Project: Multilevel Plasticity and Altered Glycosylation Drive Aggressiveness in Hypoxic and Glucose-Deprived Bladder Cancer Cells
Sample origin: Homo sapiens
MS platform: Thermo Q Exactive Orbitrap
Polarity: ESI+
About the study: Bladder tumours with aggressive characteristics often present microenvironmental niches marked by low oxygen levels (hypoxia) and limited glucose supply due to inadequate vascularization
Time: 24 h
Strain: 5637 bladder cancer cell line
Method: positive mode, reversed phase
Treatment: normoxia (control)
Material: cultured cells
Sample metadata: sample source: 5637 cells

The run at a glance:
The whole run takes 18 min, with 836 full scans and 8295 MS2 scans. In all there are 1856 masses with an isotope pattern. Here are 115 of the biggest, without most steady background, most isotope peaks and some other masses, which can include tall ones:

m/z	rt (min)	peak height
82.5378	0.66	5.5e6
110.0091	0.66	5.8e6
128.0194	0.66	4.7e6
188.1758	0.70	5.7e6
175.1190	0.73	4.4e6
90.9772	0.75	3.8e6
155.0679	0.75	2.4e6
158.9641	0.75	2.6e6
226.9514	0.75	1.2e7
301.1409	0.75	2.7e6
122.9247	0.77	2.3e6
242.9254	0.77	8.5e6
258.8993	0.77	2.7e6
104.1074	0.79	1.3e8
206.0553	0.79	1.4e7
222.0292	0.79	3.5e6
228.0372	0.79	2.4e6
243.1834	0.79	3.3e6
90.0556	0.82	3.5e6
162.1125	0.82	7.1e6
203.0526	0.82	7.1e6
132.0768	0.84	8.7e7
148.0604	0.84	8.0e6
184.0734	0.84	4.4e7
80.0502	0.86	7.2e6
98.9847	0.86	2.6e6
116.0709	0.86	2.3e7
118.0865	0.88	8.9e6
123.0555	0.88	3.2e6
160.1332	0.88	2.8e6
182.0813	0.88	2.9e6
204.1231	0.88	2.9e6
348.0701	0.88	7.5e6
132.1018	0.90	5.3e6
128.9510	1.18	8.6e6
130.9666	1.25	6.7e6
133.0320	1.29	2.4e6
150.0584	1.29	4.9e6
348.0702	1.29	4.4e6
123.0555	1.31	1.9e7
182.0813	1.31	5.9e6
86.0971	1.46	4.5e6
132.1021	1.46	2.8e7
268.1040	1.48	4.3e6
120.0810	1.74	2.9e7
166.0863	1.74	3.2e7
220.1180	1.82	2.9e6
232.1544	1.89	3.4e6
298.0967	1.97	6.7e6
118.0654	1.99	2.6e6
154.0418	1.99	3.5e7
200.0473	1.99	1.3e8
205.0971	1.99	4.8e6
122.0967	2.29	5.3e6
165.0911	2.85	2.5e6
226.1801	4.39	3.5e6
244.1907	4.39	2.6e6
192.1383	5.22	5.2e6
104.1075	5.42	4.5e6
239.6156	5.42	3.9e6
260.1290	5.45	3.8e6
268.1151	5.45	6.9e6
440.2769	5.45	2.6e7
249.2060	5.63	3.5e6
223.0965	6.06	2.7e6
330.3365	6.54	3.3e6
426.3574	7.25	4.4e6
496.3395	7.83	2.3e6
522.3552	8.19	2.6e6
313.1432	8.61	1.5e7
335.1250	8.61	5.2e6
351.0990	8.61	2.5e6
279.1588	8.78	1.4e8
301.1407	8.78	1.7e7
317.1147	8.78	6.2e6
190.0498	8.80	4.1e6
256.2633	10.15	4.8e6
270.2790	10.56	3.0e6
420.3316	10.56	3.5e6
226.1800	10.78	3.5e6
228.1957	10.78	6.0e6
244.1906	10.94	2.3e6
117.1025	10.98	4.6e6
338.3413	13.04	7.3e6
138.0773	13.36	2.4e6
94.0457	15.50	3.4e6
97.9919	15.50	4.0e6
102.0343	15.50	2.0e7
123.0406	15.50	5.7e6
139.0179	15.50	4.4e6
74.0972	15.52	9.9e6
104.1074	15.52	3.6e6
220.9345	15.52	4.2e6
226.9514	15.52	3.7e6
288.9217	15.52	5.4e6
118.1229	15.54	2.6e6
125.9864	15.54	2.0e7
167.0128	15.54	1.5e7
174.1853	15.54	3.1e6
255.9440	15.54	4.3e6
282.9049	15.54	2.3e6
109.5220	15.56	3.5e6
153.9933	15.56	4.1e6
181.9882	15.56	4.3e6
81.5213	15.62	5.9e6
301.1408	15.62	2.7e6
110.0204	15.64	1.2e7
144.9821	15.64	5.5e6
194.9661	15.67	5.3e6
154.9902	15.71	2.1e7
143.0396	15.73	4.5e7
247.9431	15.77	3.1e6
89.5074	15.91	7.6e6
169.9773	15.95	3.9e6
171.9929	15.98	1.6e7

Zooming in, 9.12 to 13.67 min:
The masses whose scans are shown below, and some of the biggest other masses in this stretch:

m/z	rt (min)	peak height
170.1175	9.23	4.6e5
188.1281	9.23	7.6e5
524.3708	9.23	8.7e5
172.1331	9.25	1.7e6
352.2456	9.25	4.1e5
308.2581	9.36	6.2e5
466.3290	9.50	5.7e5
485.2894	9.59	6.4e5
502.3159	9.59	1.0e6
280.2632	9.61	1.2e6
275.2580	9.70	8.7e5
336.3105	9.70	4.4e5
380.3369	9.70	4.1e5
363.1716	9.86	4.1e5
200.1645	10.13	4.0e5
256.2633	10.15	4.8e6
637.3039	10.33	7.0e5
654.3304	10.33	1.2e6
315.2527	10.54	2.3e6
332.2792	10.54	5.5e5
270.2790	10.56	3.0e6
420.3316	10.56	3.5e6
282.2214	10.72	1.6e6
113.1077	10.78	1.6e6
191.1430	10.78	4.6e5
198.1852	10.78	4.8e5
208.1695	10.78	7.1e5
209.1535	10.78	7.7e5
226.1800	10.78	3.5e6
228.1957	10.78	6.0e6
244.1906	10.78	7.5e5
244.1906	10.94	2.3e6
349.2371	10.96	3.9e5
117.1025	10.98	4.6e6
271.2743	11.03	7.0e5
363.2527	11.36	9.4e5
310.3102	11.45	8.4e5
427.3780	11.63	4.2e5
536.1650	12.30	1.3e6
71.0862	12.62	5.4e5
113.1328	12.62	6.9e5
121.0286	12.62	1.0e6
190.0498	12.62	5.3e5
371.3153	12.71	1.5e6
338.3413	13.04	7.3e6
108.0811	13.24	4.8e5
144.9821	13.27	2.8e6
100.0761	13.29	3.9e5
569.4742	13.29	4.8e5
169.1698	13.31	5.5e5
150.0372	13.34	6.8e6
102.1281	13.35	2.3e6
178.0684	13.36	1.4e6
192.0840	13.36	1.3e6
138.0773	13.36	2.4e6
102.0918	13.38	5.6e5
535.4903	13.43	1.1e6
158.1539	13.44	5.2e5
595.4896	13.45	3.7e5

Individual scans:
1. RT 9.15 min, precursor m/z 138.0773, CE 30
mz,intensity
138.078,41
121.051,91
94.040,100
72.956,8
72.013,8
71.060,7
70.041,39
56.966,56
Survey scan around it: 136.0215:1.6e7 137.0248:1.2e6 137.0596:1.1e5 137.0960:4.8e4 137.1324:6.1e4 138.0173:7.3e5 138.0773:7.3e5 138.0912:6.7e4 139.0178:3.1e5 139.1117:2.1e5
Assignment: Ion formula C5H8N5+; adduct and structure open.
Fragment ions: 138.078 precursor; 121.051 C5H5N4+; 94.040 C4H4N3+

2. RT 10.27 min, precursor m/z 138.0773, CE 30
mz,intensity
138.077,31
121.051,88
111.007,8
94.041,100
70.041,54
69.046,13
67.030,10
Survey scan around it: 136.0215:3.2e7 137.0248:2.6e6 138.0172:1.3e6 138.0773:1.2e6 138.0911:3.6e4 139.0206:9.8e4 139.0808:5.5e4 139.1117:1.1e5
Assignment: C5H8N5+; most likely C5H7N5 as [M+H]+. No structure assigned. The spectrum may be mixed.
Fragment ions: 138.077 precursor; 121.051 C5H5N4+; 94.041 C4H4N3+; 69.046 C3H5N2+; 67.030 C3H3N2+

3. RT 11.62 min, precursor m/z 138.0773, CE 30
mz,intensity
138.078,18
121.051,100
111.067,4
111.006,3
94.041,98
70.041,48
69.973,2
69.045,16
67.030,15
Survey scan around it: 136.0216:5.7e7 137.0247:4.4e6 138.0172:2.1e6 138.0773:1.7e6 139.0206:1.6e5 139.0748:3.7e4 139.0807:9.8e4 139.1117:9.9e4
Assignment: C5H8N5+; most likely C5H7N5 as [M+H]+. No structure assigned. The spectrum may be mixed.
Fragment ions: 138.078 precursor; 121.051 C5H5N4+; 111.067 C4H7N4+; 94.041 C4H4N3+; 69.045 C3H5N2+; 67.030 C3H3N2+

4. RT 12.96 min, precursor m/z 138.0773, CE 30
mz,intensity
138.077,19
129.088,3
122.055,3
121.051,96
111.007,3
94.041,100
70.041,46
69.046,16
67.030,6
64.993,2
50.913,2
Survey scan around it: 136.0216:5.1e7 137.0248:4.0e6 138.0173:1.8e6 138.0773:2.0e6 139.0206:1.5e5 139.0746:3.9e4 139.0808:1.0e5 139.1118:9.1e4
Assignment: C5H8N5+; most likely C5H7N5 as [M+H]+. No structure assigned.
Fragment ions: 138.077 precursor; 121.051 C5H5N4+; 94.041 C4H4N3+; 69.046 C3H5N2+; 67.030 C3H3N2+

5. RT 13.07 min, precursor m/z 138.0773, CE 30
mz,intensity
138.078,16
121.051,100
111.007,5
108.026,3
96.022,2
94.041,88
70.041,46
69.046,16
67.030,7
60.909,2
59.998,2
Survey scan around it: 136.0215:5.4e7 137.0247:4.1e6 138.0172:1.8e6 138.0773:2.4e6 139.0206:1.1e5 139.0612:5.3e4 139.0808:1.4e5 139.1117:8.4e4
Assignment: C5H8N5+; most likely C5H7N5 as [M+H]+. No structure assigned.
Fragment ions: 138.078 precursor; 121.051 C5H5N4+; 94.041 C4H4N3+; 69.046 C3H5N2+; 67.030 C3H3N2+

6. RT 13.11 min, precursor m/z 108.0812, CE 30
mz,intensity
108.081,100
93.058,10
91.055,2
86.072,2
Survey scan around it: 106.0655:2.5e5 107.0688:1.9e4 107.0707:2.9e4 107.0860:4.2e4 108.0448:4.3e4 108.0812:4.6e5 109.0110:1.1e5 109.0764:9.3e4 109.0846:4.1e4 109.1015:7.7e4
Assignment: Ion formula C7H10N+; adduct and structure open.
Fragment ions: 108.081 precursor; 93.058 C6H7N+•; 91.055 C7H7+
Chance of each structure for C7H9N [M+H]+: o-Toluidine, Cc1ccccc1N, p=0.15; 4-Methylaniline, Cc1ccc(N)cc1, p=0.07; N-Methylaniline, CNc1ccccc1, p=0.06; 2,4-Lutidine, Cc1ccnc(C)c1, p=0.04; none of these, p=0.68

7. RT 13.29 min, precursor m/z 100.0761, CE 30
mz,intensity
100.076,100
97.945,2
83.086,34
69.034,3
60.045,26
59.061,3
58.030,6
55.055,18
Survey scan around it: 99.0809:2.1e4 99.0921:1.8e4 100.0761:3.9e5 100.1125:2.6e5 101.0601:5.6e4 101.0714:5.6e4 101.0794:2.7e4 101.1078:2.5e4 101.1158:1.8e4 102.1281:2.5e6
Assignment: Ion formula probably C5H10NO+.
Fragment ions: 100.076 precursor; 69.034 C4H5O+; 60.045 C2H6NO+; 58.030 C2H4NO+; 55.055 C4H7+
Chance of each structure for C5H9NO [M+H]+: alpha-Valerolactam, CCCC1NC1=O, p=0.10; none of these, p=0.90

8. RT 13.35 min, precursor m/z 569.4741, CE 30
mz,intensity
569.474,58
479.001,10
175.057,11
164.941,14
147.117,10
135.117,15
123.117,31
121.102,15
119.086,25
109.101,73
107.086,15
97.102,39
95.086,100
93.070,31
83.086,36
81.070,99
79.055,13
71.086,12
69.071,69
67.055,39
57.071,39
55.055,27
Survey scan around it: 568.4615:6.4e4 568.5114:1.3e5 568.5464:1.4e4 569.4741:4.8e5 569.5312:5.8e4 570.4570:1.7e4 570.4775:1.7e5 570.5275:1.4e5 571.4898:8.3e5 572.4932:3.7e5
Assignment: Low-mass fragments fit 147.117 C11H15+, 135.117 C10H15+, 123.117 C9H15+, 121.102 C9H13+, 119.086 C9H11+, 109.101 C8H13+, 107.086 C8H11+, 97.102 C7H13+, 95.086 C7H11+, 93.070 C7H9+, 83.086 C6H11+, 81.070 C6H9+, 79.055 C6H7+, 71.086 C5H11+, 69.071 C5H9+, 67.055 C5H7+, 57.071 C4H9+, 55.055 C4H7+.

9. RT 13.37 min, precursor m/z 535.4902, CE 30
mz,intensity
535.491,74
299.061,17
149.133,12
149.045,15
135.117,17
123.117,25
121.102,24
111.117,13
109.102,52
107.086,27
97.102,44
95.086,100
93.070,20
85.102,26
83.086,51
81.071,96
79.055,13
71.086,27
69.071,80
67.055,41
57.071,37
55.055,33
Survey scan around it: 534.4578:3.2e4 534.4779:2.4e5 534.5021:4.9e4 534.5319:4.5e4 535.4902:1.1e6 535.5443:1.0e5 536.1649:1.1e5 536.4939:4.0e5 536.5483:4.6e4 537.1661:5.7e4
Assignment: The ion is best explained as C35H67OS+.
Fragment ions: 535.491 precursor; 149.133 C11H17+; 135.117 C10H15+; 123.117 C9H15+; 121.102 C9H13+; 111.117 C8H15+; 109.102 C8H13+; 107.086 C8H11+; 97.102 C7H13+; 95.086 C7H11+; 93.070 C7H9+; 85.102 C6H13+; 83.086 C6H11+; 81.071 C6H9+; 79.055 C6H7+; 71.086 C5H11+; 69.071 C5H9+; 67.055 C5H7+; 57.071 C4H9+; 55.055 C4H7+

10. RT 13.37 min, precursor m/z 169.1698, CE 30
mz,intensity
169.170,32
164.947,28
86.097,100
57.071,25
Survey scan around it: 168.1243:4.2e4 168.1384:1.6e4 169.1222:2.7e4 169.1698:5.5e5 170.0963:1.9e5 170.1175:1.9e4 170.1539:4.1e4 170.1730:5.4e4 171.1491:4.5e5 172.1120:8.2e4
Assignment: Ion formula C10H21N2+; adduct and structure open. Class: Organonitrogen compounds.
Fragment ions: 169.170 precursor; 86.097 C5H12N+; 57.071 C4H9+

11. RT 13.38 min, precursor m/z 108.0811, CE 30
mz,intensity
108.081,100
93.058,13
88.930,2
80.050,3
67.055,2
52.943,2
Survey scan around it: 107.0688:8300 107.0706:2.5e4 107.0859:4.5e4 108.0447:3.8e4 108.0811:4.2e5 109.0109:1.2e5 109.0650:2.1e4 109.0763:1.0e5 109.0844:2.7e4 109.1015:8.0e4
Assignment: C7H10N+; most likely C7H9N as [M+H]+. No structure assigned.
Fragment ions: 108.081 precursor; 93.058 C6H7N+•; 80.050 C5H6N+; 67.055 C5H7+
Chance of each structure for C7H9N [M+H]+: 3-ethylpyridine, CCc1cccnc1, p=0.37; N-Methylaniline, CNc1ccccc1, p=0.06; 4-Methylaniline, Cc1ccc(N)cc1, p=0.05; none of these, p=0.52

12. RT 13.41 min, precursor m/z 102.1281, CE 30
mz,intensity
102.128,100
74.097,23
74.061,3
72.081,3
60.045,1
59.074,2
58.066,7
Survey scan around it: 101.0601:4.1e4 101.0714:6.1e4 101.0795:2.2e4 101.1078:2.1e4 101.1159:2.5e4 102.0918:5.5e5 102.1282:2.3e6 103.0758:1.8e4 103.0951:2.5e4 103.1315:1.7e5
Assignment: Likely Triethylamine, CCN(CC)CC (C6H15N, [M+H]+).
Fragment ions: 102.128 precursor; 74.097 C4H12N+; 72.081 C4H10N+; 58.066 C3H8N+
Chance of each structure for C6H15N [M+H]+: Triethylamine, CCN(CC)CC, p=0.76; none of these, p=0.24

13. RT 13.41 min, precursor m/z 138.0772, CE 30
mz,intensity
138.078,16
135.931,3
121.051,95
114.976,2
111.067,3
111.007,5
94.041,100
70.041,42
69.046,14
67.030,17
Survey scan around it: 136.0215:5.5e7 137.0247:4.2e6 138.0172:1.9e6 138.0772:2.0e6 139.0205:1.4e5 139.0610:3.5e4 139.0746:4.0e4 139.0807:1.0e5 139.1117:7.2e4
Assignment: C5H8N5+; most likely C5H7N5 as [M+H]+. No structure assigned. The spectrum may be mixed.
Fragment ions: 138.078 precursor; 121.051 C5H5N4+; 94.041 C4H4N3+; 69.046 C3H5N2+; 67.030 C3H3N2+

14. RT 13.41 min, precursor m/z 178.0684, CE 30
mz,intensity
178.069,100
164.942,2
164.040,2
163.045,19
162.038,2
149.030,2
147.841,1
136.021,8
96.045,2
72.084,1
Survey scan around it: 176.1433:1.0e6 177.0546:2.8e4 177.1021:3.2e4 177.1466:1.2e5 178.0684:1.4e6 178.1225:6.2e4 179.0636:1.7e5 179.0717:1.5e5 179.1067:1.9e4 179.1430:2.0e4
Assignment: Ion formula C10H12NS+; adduct and structure open. A better scan would help confirm this.
Fragment ions: 178.069 precursor; 163.045 C9H9NS+•; 162.038 C9H8NS+; 149.030 C8H7NS+•; 136.021 C7H6NS+
Chance of each structure for C10H11NS [M+H]+: 2-propan-2-yl-1,3-benzothiazole, CC(C)c1nc2ccccc2s1, p=0.07; 2-propan-2-ylthieno[2,3-b]pyridine, CC(C)c1cc2cccnc2s1, p=0.03; none of these, p=0.90

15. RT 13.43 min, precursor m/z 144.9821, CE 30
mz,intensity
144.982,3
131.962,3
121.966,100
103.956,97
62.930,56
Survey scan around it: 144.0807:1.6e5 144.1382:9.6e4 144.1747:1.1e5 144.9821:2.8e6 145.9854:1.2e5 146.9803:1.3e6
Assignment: Likely inorganic or metal-containing ion.

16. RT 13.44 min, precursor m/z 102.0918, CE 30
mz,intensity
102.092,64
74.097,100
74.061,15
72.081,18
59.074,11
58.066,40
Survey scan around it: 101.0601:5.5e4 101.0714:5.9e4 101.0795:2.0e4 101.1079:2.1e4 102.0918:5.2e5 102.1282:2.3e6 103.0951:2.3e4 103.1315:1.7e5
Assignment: Ion formula C5H12NO+; adduct and structure open.
Fragment ions: 102.092 precursor; 74.097 C4H12N+; 74.061 C3H8NO+; 72.081 C4H10N+; 58.066 C3H8N+

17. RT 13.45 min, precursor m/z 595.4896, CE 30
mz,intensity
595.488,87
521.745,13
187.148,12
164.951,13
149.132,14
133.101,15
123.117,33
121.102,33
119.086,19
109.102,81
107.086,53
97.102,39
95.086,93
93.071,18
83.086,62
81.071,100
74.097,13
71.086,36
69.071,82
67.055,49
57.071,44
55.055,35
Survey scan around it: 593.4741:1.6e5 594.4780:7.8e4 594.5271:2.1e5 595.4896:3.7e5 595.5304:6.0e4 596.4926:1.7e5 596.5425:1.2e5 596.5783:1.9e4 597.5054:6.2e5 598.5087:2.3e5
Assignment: Low-mass fragments fit 149.132 C11H17+, 133.101 C10H13+, 123.117 C9H15+, 121.102 C9H13+, 119.086 C9H11+, 109.102 C8H13+, 107.086 C8H11+, 97.102 C7H13+, 95.086 C7H11+, 93.071 C7H9+, 83.086 C6H11+, 81.071 C6H9+, 74.097 C4H12N+, 71.086 C5H11+, 69.071 C5H9+, 67.055 C5H7+, 57.071 C4H9+, 55.055 C4H7+.

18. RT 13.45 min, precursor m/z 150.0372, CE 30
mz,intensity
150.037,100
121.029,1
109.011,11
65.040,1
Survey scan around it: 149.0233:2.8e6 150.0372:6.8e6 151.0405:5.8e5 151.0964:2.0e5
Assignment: Ion formula C8H8NS+; adduct and structure open. Class: Benzothiazoles.
Fragment ions: 150.037 precursor; 109.011 C6H5S+; 65.040 C5H5+

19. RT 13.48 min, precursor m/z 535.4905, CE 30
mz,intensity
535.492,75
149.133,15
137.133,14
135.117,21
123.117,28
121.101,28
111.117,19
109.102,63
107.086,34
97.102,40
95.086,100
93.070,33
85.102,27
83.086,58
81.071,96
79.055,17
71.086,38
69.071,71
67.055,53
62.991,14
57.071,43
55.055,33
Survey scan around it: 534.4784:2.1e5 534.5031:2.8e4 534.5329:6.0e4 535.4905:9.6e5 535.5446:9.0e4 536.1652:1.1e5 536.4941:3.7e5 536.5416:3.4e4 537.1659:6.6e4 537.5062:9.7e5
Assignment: Formula candidates: C35H67OS+ 0.74. Under C35H67OS+: fragments: 149.133 C11H17+, 137.133 C10H17+, 135.117 C10H15+, 123.117 C9H15+, 121.101 C9H13+, 111.117 C8H15+, 109.102 C8H13+, 107.086 C8H11+, 97.102 C7H13+, 95.086 C7H11+, 93.070 C7H9+, 85.102 C6H13+, 83.086 C6H11+, 81.071 C6H9+, 79.055 C6H7+, 71.086 C5H11+, 69.071 C5H9+, 67.055 C5H7+, 62.991 CH3OS+, 57.071 C4H9+, 55.055 C4H7+.

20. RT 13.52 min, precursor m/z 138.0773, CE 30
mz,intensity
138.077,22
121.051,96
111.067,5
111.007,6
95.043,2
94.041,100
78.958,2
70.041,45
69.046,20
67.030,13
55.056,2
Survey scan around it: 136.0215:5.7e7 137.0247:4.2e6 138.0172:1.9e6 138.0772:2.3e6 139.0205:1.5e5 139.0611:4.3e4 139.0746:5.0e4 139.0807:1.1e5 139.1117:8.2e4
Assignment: C5H8N5+; most likely C5H7N5 as [M+H]+. No structure assigned.
Fragment ions: 138.077 precursor; 121.051 C5H5N4+; 111.067 C4H7N4+; 94.041 C4H4N3+; 69.046 C3H5N2+; 67.030 C3H3N2+

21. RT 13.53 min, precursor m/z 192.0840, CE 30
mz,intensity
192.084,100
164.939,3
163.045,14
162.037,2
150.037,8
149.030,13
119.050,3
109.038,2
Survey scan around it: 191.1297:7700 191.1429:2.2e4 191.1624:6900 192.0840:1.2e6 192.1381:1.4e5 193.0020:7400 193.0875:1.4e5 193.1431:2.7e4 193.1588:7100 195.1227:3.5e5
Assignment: Ion formula C11H14NS+; adduct and structure open.
Fragment ions: 192.084 precursor; 163.045 C9H9NS+•; 162.037 C9H8NS+; 150.037 C8H8NS+; 149.030 C8H7NS+•

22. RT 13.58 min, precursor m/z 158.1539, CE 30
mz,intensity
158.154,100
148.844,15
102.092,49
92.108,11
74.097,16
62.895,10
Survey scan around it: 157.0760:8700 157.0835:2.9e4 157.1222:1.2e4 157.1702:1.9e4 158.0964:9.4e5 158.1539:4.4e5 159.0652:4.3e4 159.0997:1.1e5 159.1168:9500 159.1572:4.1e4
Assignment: Ion formula C9H20NO+; adduct and structure open.
Fragment ions: 158.154 precursor; 102.092 C5H12NO+; 74.097 C4H12N+
Chance of each structure for C9H19NO [M+H]+: N-(2-methylpropyl)pentanamide, CCCCC(=O)NCC(C)C, p=0.11; N-butylpentanamide, CCCCNC(=O)CCCC, p=0.04; 3-methyl-N-(2-methylpropyl)butanamide, CC(C)CNC(=O)CC(C)C, p=0.03; none of these, p=0.82

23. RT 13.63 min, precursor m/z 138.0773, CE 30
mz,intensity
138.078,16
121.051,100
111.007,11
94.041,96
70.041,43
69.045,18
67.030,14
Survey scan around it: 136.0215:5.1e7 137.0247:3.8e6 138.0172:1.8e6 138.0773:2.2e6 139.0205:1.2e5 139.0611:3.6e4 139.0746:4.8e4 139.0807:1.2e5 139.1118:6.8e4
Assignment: C5H8N5+; most likely C5H7N5 as [M+H]+. No structure assigned.
Fragment ions: 138.078 precursor; 121.051 C5H5N4+; 94.041 C4H4N3+; 69.045 C3H5N2+; 67.030 C3H3N2+

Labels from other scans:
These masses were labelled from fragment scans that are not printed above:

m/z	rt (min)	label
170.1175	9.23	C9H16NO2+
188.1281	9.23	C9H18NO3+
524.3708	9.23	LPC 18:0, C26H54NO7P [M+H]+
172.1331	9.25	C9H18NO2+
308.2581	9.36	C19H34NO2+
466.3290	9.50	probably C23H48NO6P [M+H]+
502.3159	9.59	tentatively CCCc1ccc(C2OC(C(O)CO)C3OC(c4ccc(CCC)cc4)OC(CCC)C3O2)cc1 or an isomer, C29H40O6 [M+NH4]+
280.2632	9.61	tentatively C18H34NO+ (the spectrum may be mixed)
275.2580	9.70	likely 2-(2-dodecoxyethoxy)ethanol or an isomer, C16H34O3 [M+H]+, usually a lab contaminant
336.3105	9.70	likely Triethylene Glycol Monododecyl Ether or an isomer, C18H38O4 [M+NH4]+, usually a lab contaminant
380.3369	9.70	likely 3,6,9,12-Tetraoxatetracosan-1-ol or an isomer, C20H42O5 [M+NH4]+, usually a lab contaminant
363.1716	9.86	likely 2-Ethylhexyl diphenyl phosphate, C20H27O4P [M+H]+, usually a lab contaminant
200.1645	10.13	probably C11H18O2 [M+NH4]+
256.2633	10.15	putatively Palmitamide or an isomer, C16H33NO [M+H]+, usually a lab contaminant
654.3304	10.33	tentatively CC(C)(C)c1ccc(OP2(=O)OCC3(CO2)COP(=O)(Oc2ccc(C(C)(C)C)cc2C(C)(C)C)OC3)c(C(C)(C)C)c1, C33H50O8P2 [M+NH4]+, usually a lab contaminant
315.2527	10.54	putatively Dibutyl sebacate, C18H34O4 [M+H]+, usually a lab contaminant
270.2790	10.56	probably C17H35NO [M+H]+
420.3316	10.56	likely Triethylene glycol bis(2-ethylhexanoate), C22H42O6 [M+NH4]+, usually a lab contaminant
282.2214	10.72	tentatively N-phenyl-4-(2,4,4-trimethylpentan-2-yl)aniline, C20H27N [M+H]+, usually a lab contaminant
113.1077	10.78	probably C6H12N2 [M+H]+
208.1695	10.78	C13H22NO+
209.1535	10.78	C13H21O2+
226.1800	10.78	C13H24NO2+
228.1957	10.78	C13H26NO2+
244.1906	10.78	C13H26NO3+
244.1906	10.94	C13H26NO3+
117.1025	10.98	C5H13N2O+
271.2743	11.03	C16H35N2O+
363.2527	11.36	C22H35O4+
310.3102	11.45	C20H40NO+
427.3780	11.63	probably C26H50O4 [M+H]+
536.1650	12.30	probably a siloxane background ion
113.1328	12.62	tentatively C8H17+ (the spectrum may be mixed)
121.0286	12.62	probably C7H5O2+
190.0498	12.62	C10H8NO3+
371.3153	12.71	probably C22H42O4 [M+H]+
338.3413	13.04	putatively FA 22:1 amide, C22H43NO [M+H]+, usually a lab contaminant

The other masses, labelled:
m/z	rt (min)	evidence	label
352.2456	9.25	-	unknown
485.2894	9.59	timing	probably [M+H]+ of the molecule that gives 502.3159 (C29H40O6)
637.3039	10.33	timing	probably [M+H]+ of the molecule that gives 654.3304 (C33H50O8P2), usually a lab contaminant
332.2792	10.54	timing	probably [M+NH4]+ of the molecule that gives 315.2527 (putatively Dibutyl sebacate), usually a lab contaminant
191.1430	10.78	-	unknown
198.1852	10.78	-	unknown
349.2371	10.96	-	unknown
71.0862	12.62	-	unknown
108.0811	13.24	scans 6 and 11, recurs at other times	probably C7H9N [M+H]+ (perhaps background, or a peak's tail)
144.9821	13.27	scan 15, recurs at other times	probably an inorganic or metal-containing ion (perhaps background, or a peak's tail)
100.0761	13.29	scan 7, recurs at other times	tentatively C5H10NO+ (perhaps background, or a peak's tail)
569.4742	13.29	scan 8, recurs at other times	unknown (perhaps background, or a peak's tail)
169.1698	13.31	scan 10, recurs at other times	C10H21N2+ (perhaps background, or a peak's tail)
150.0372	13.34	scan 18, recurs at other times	C8H8NS+ (perhaps background, or a peak's tail)
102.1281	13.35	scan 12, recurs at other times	likely Triethylamine, C6H15N [M+H]+, usually a lab contaminant (perhaps background, or a peak's tail)
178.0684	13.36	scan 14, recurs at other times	probably C10H12NS+ (perhaps background, or a peak's tail)
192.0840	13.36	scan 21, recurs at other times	C11H14NS+ (perhaps background, or a peak's tail)
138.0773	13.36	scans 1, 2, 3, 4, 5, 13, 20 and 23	probably C5H7N5 [M+H]+ (the spectrum may be mixed)
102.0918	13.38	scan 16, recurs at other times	C5H12NO+ (perhaps background, or a peak's tail)
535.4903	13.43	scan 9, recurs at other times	C35H67OS+ (perhaps background, or a peak's tail)
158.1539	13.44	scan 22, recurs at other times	C9H20NO+ (perhaps background, or a peak's tail)
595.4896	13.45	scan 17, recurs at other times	unknown (perhaps background, or a peak's tail)

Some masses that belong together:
- At 9.59 min, 2 masses probably come from one molecule, tentatively CCCc1ccc(C2OC(C(O)CO)C3OC(c4ccc(CCC)cc4)OC(CCC)C3O2)cc1 or an isomer (C29H40O6): 502.3159 [M+NH4]+ and 485.2894 [M+H]+.
- At 10.33 min, 2 masses probably come from one molecule, tentatively CC(C)(C)c1ccc(OP2(=O)OCC3(CO2)COP(=O)(Oc2ccc(C(C)(C)C)cc2C(C)(C)C)OC3)c(C(C)(C)C)c1 (C33H50O8P2), usually a lab contaminant: 654.3304 [M+NH4]+ and 637.3039 [M+H]+.
- At 10.54 min, 2 masses probably come from one molecule, putatively Dibutyl sebacate (C18H34O4), usually a lab contaminant: 315.2527 [M+H]+ and 332.2792 [M+NH4]+.